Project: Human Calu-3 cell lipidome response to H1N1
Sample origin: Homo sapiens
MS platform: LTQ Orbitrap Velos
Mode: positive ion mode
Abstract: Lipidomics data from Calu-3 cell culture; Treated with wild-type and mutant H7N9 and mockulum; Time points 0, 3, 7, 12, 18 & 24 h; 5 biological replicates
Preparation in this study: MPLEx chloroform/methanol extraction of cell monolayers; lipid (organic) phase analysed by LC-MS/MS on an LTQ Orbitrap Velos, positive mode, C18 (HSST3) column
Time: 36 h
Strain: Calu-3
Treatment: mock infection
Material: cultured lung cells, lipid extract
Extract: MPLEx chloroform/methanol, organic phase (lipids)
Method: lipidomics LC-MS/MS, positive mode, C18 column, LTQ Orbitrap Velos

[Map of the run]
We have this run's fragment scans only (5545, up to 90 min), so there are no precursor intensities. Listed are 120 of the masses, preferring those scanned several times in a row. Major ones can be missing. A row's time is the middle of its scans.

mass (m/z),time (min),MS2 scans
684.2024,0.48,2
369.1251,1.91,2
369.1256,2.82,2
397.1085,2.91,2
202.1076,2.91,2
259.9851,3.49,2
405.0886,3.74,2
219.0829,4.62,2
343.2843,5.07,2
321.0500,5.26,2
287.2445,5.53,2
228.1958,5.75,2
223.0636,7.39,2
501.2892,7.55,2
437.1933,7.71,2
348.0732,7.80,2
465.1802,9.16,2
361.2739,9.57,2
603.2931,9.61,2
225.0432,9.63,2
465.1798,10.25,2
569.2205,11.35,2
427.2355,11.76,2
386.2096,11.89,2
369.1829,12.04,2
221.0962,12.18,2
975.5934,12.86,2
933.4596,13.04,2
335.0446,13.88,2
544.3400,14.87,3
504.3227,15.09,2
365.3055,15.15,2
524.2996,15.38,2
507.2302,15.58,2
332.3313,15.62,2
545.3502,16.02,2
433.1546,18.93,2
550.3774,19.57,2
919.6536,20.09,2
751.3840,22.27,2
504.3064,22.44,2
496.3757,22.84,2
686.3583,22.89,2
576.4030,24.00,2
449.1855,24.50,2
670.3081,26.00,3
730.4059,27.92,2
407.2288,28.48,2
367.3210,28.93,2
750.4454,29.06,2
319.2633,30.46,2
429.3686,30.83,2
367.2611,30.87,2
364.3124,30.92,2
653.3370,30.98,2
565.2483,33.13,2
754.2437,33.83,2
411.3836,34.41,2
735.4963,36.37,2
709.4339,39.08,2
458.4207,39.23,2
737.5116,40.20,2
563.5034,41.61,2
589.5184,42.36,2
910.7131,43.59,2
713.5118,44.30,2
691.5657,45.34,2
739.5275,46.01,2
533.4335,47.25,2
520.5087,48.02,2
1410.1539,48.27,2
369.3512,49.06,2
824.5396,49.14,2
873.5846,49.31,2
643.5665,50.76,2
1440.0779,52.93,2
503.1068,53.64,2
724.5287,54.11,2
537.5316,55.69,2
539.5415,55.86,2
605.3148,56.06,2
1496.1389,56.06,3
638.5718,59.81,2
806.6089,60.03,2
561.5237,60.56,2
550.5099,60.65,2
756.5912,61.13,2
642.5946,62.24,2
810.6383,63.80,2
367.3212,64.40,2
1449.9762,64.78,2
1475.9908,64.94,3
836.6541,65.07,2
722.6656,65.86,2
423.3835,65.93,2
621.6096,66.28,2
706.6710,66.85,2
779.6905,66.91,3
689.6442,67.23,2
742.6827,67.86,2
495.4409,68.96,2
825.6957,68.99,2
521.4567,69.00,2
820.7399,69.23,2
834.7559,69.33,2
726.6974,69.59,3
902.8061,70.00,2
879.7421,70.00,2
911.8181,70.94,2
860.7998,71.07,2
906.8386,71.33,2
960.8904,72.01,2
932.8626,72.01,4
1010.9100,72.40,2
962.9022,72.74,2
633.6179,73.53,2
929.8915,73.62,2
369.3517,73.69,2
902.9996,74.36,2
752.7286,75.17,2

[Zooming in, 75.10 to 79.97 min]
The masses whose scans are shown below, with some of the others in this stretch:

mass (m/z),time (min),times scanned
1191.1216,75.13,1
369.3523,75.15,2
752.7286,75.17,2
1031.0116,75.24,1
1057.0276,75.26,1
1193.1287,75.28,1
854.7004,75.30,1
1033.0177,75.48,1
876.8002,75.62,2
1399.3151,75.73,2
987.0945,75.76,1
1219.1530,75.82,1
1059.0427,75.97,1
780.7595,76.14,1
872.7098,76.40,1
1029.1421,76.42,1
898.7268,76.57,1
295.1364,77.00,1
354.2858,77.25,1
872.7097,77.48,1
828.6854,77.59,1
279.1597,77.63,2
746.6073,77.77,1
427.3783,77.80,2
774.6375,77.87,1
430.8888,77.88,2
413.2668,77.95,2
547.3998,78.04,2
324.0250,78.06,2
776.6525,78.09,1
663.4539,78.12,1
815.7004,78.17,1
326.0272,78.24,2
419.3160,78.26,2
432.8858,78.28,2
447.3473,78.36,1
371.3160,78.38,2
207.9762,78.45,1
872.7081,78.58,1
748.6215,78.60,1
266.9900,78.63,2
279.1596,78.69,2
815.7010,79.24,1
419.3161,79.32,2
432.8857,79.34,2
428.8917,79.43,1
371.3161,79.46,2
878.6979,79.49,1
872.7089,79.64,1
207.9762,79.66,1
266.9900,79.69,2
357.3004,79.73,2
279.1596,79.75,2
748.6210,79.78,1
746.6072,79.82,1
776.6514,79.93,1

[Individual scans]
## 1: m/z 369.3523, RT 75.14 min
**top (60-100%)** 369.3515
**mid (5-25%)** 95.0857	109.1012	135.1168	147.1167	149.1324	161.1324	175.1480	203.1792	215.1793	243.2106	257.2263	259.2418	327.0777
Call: Ion formula C27H45+; adduct and structure open. Estimated probability 1.00.
Peaks: 95.0857 C7H11+ | 109.1012 C8H13+ | 135.1168 C10H15+ | 147.1167 C11H15+ | 149.1324 C11H17+ | 161.1324 C12H17+ | 175.1480 C13H19+ | 203.1792 C15H23+ | 215.1793 C16H23+ | 243.2106 C18H27+ | 257.2263 C19H29+ | 259.2418 C19H31+ | 369.3515 C27H45+ precursor

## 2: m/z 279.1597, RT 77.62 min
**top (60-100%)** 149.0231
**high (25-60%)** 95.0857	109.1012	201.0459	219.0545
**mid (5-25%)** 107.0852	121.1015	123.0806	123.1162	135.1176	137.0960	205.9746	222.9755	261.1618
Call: Likely formula C16H22O4 ([M+H]+, ion C16H23O4+). Estimated probability 0.94.
Peaks: 95.0857 C7H11+ | 107.0852 C8H11+ | 109.1012 C8H13+ | 121.1015 C9H13+ | 123.0806 C8H11O+ | 123.1162 C9H15+ | 135.1176 C10H15+ | 137.0960 C9H13O+ | 149.0231 C8H5O3+

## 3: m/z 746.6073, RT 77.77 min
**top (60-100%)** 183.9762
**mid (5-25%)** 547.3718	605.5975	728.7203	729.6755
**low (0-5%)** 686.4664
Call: Tentative composition C42H85NO7P+. A better scan would help confirm this. Estimated probability 0.81.

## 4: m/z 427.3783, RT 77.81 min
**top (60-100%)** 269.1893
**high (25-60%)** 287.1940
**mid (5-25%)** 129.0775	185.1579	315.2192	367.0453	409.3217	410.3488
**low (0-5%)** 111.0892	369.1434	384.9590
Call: Ion formula C26H51O4+; adduct and structure open. A better scan would help confirm this. Much of the strong signal is not assigned to this ion.

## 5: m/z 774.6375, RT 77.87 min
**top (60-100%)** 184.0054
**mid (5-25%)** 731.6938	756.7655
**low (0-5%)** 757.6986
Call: Tentative composition C44H89NO7P+. A better scan would help confirm this.

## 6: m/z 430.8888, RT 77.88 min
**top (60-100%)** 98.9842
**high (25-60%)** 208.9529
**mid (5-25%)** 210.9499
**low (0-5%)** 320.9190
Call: Reads as inorganic or metal-containing ion. Estimated probability 0.80.

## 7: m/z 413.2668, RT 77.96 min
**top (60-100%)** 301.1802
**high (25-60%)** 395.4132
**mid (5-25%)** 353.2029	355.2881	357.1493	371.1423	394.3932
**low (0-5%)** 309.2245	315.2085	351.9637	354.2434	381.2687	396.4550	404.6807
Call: Tentative composition C24H38NaO4+. Estimated probability 0.70.
Peaks: 301.1802 C19H25O3+

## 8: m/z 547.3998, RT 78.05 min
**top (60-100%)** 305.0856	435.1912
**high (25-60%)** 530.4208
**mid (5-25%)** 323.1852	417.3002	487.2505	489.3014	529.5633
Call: Ion formula C33H55O6+; adduct and structure open. A better scan would help confirm this. Much of the strong signal is not assigned to this ion.

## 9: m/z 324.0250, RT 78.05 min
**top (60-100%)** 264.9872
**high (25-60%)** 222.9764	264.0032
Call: Reads as inorganic or metal-containing ion. A better scan would help confirm this. Estimated probability 0.78.

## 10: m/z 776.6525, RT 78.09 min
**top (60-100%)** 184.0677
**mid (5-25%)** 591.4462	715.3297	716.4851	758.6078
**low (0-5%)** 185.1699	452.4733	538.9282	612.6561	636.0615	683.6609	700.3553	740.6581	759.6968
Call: Tentative composition C44H91NO7P+.

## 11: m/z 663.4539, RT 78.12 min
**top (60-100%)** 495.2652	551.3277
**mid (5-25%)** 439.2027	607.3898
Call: Likely Tris(2,4-di-tert-butylphenyl)phosphate, CC(C)(C)c1ccc(OP(=O)(Oc2ccc(C(C)(C)C)cc2C(C)(C)C)Oc2ccc(C(C)(C)C)cc2C(C)(C)C)c(C(C)(C)C)c1 (C42H63O4P, [M+H]+). Estimated probability 0.80.
Possible structures for C42H63O4P [M+H]+ (probability): 80% Tris(2,4-di-tert-butylphenyl)phosphate, CC(C)(C)c1ccc(OP(=O)(Oc2ccc(C(C)(C)C)cc2C(C)(C)C)Oc2ccc(C(C)(C)C)cc2C(C)(C)C)c(C(C)(C)C)c1 | 4% tris(3,5-ditert-butylphenyl) phosphate, CC(C)(C)c1cc(OP(=O)(Oc2cc(C(C)(C)C)cc(C(C)(C)C)c2)Oc2cc(C(C)(C)C)cc(C(C)(C)C)c2)cc(C(C)(C)C)c1 | 16% something else
Peaks: 439.2027 C26H32O4P+ | 495.2652 C30H40O4P+ | 551.3277 C34H48O4P+ | 607.3898 C38H56O4P+

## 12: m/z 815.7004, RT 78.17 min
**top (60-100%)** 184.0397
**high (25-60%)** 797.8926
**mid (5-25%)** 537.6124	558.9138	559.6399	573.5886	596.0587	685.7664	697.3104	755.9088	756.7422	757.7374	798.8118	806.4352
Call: Tentative composition C47H96N2O6P+.

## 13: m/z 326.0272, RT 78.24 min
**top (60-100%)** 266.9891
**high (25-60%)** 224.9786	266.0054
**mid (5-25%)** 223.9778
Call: Reads as inorganic or metal-containing ion. A better scan would help confirm this. Estimated probability 0.78.

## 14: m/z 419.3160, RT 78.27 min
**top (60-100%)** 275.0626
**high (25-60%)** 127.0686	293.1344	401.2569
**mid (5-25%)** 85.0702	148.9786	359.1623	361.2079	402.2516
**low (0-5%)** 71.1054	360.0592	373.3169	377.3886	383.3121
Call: Tentative composition C26H43O4+. A better scan would help confirm this. Much of the strong signal is not assigned to this ion.

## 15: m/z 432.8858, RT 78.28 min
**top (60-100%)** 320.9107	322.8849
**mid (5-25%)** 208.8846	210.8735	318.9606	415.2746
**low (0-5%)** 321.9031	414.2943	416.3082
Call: Reads as inorganic or metal-containing ion. A better scan would help confirm this. Estimated probability 0.78.

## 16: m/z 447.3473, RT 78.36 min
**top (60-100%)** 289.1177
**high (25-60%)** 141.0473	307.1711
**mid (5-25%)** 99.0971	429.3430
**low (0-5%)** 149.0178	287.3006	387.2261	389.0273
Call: Tentative composition C28H47O4+. A better scan would help confirm this. Much of the strong signal is not assigned to this ion.

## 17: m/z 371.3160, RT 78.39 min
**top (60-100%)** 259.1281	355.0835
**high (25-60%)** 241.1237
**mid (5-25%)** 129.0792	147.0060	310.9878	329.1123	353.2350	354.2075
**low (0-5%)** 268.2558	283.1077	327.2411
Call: Ion formula C22H43O4+; adduct and structure open. A better scan would help confirm this. Much of the strong signal is not assigned to this ion.

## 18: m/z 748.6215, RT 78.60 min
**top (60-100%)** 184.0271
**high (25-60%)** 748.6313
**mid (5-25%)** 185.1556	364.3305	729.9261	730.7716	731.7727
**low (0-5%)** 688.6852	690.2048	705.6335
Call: Tentative composition C42H87NO7P+. A better scan would help confirm this.

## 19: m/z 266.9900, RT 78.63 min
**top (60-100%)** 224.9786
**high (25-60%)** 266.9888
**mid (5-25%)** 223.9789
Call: Reads as inorganic or metal-containing ion. Estimated probability 0.80.

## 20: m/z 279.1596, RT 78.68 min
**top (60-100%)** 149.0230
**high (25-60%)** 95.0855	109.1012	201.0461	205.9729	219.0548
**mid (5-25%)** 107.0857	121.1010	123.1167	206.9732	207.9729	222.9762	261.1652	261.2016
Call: Tentative composition C16H23O4+. Estimated probability 0.84.
Peaks: 95.0855 C7H11+ | 107.0857 C8H11+ | 109.1012 C8H13+ | 121.1010 C9H13+ | 123.1167 C9H15+ | 149.0230 C8H5O3+

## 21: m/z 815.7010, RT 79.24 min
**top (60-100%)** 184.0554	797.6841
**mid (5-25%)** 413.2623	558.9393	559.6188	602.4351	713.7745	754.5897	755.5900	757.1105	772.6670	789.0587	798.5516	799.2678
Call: Tentative composition C47H96N2O6P+.

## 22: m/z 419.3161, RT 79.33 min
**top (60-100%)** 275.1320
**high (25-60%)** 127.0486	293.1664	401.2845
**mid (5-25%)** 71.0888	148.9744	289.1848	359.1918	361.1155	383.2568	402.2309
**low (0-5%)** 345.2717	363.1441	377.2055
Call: Tentative composition C26H43O4+. A better scan would help confirm this. Much of the strong signal is not assigned to this ion.

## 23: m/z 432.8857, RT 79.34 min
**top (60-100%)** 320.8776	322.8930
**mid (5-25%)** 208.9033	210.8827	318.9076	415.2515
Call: Reads as inorganic or metal-containing ion. A better scan would help confirm this. Estimated probability 0.78.

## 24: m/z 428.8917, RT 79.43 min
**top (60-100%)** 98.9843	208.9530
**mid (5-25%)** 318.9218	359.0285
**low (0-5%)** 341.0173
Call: Ion formula C9H16Cl6O4P+; adduct and structure open.

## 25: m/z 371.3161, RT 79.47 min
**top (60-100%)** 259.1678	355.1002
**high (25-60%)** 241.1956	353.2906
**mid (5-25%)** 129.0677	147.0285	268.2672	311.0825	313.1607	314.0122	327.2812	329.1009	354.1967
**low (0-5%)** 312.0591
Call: Ion formula C22H43O4+; adduct and structure open. A better scan would help confirm this. Much of the strong signal is not assigned to this ion.

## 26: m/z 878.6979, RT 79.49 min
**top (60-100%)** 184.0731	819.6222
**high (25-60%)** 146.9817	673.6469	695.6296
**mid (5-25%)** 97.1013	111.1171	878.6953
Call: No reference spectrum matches. No confident formula. Neutral losses: C3H9N to 819.6222. Small ions: 111.1171 C8H15+, 97.1013 C7H13+.

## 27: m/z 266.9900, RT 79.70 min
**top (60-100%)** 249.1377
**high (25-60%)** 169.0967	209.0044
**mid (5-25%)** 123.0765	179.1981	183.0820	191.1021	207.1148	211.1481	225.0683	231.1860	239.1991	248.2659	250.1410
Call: Reads as inorganic or metal-containing ion. A better scan would help confirm this. Estimated probability 0.78.

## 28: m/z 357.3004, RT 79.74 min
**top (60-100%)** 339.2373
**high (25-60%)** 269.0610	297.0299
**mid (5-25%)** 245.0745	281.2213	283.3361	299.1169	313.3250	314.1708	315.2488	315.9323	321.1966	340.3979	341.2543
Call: Tentative composition C21H41O4+. A better scan would help confirm this. Much of the strong signal is not assigned to this ion.

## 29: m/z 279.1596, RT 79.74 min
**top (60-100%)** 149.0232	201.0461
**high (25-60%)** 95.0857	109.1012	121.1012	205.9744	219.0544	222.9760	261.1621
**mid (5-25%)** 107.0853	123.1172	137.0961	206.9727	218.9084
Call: Likely formula C16H22O4 ([M+H]+, ion C16H23O4+). Estimated probability 0.71.
Peaks: 95.0857 C7H11+ | 107.0853 C8H11+ | 109.1012 C8H13+ | 121.1012 C9H13+ | 123.1172 C9H15+ | 137.0961 C9H13O+ | 149.0232 C8H5O3+

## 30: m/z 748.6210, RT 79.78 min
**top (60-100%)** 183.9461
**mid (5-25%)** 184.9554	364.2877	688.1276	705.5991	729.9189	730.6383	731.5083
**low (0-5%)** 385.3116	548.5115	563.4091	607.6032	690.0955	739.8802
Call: Tentative composition C42H87NO7P+. Much of the strong signal is not assigned to this ion.

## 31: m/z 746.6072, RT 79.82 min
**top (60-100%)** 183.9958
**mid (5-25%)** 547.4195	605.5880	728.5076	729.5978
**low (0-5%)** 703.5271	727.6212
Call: Tentative composition C42H85NO7P+. A better scan would help confirm this.

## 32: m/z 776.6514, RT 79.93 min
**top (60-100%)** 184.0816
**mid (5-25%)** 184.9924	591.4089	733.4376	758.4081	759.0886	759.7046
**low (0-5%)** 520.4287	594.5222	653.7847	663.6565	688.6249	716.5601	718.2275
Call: Tentative composition C44H91NO7P+. A better scan would help confirm this.

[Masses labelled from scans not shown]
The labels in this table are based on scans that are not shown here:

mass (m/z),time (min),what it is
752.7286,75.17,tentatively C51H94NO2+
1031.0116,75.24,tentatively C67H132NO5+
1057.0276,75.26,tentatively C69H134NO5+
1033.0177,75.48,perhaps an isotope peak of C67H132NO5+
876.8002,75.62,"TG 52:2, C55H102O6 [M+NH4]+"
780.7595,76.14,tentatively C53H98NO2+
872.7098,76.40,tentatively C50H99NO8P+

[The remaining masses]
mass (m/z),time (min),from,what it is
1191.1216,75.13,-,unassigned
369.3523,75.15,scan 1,C27H45+
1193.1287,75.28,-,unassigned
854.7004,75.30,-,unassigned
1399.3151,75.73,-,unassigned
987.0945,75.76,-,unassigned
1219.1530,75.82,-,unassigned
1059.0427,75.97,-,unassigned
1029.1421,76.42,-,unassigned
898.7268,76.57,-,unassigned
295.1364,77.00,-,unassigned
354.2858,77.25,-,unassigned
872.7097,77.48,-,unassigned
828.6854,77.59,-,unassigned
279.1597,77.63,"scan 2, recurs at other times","probably C16H22O4 [M+H]+ (perhaps background, or a peak's tail)"
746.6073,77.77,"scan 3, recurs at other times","tentatively C42H85NO7P+ (perhaps background, or a peak's tail)"
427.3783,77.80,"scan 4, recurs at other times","probably C26H51O4+ (the spectrum may be mixed) (perhaps background, or a peak's tail)"
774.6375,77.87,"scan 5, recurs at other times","tentatively C44H89NO7P+ (perhaps background, or a peak's tail)"
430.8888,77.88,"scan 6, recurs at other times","probably an inorganic or metal-containing ion (perhaps background, or a peak's tail)"
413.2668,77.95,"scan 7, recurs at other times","tentatively C24H38NaO4+ (perhaps background, or a peak's tail)"
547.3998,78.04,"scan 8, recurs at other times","probably C33H55O6+ (the spectrum may be mixed) (perhaps background, or a peak's tail)"
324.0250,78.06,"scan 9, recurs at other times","probably an inorganic or metal-containing ion (perhaps background, or a peak's tail)"
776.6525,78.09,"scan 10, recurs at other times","tentatively C44H91NO7P+ (perhaps background, or a peak's tail)"
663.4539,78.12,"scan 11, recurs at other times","likely Tris(2,4-di-tert-butylphenyl)phosphate, C42H63O4P [M+H]+, usually a lab contaminant (perhaps background, or a peak's tail)"
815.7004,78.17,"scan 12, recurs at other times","tentatively C47H96N2O6P+ (perhaps background, or a peak's tail)"
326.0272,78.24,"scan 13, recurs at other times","probably an inorganic or metal-containing ion (perhaps background, or a peak's tail)"
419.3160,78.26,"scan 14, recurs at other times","tentatively C26H43O4+ (the spectrum may be mixed) (perhaps background, or a peak's tail)"
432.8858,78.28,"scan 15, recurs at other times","probably an inorganic or metal-containing ion (perhaps background, or a peak's tail)"
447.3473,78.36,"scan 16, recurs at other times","tentatively C28H47O4+ (the spectrum may be mixed) (perhaps background, or a peak's tail)"
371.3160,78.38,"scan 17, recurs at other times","probably C22H43O4+ (the spectrum may be mixed) (perhaps background, or a peak's tail)"
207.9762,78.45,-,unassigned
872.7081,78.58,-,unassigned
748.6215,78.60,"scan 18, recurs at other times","tentatively C42H87NO7P+ (perhaps background, or a peak's tail)"
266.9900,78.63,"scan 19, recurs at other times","probably an inorganic or metal-containing ion (perhaps background, or a peak's tail)"
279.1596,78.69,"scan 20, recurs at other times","tentatively C16H23O4+ (perhaps background, or a peak's tail)"
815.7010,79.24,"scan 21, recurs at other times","tentatively C47H96N2O6P+ (perhaps background, or a peak's tail)"
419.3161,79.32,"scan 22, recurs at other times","tentatively C26H43O4+ (the spectrum may be mixed) (perhaps background, or a peak's tail)"
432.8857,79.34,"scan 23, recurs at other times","probably an inorganic or metal-containing ion (perhaps background, or a peak's tail)"
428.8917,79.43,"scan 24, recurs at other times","probably C9H16Cl6O4P+ (perhaps background, or a peak's tail)"
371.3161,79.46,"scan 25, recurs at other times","probably C22H43O4+ (the spectrum may be mixed) (perhaps background, or a peak's tail)"
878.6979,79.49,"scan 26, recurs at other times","unassigned (perhaps background, or a peak's tail)"
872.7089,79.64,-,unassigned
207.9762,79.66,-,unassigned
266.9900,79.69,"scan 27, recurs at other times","probably an inorganic or metal-containing ion (perhaps background, or a peak's tail)"
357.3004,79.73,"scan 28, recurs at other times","tentatively C21H41O4+ (the spectrum may be mixed) (perhaps background, or a peak's tail)"
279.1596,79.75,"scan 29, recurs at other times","probably C16H22O4 [M+H]+ (perhaps background, or a peak's tail)"
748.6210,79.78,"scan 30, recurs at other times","tentatively C42H87NO7P+ (the spectrum may be mixed) (perhaps background, or a peak's tail)"
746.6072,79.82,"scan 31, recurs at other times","tentatively C42H85NO7P+ (perhaps background, or a peak's tail)"
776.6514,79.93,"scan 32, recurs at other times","tentatively C44H91NO7P+ (perhaps background, or a peak's tail)"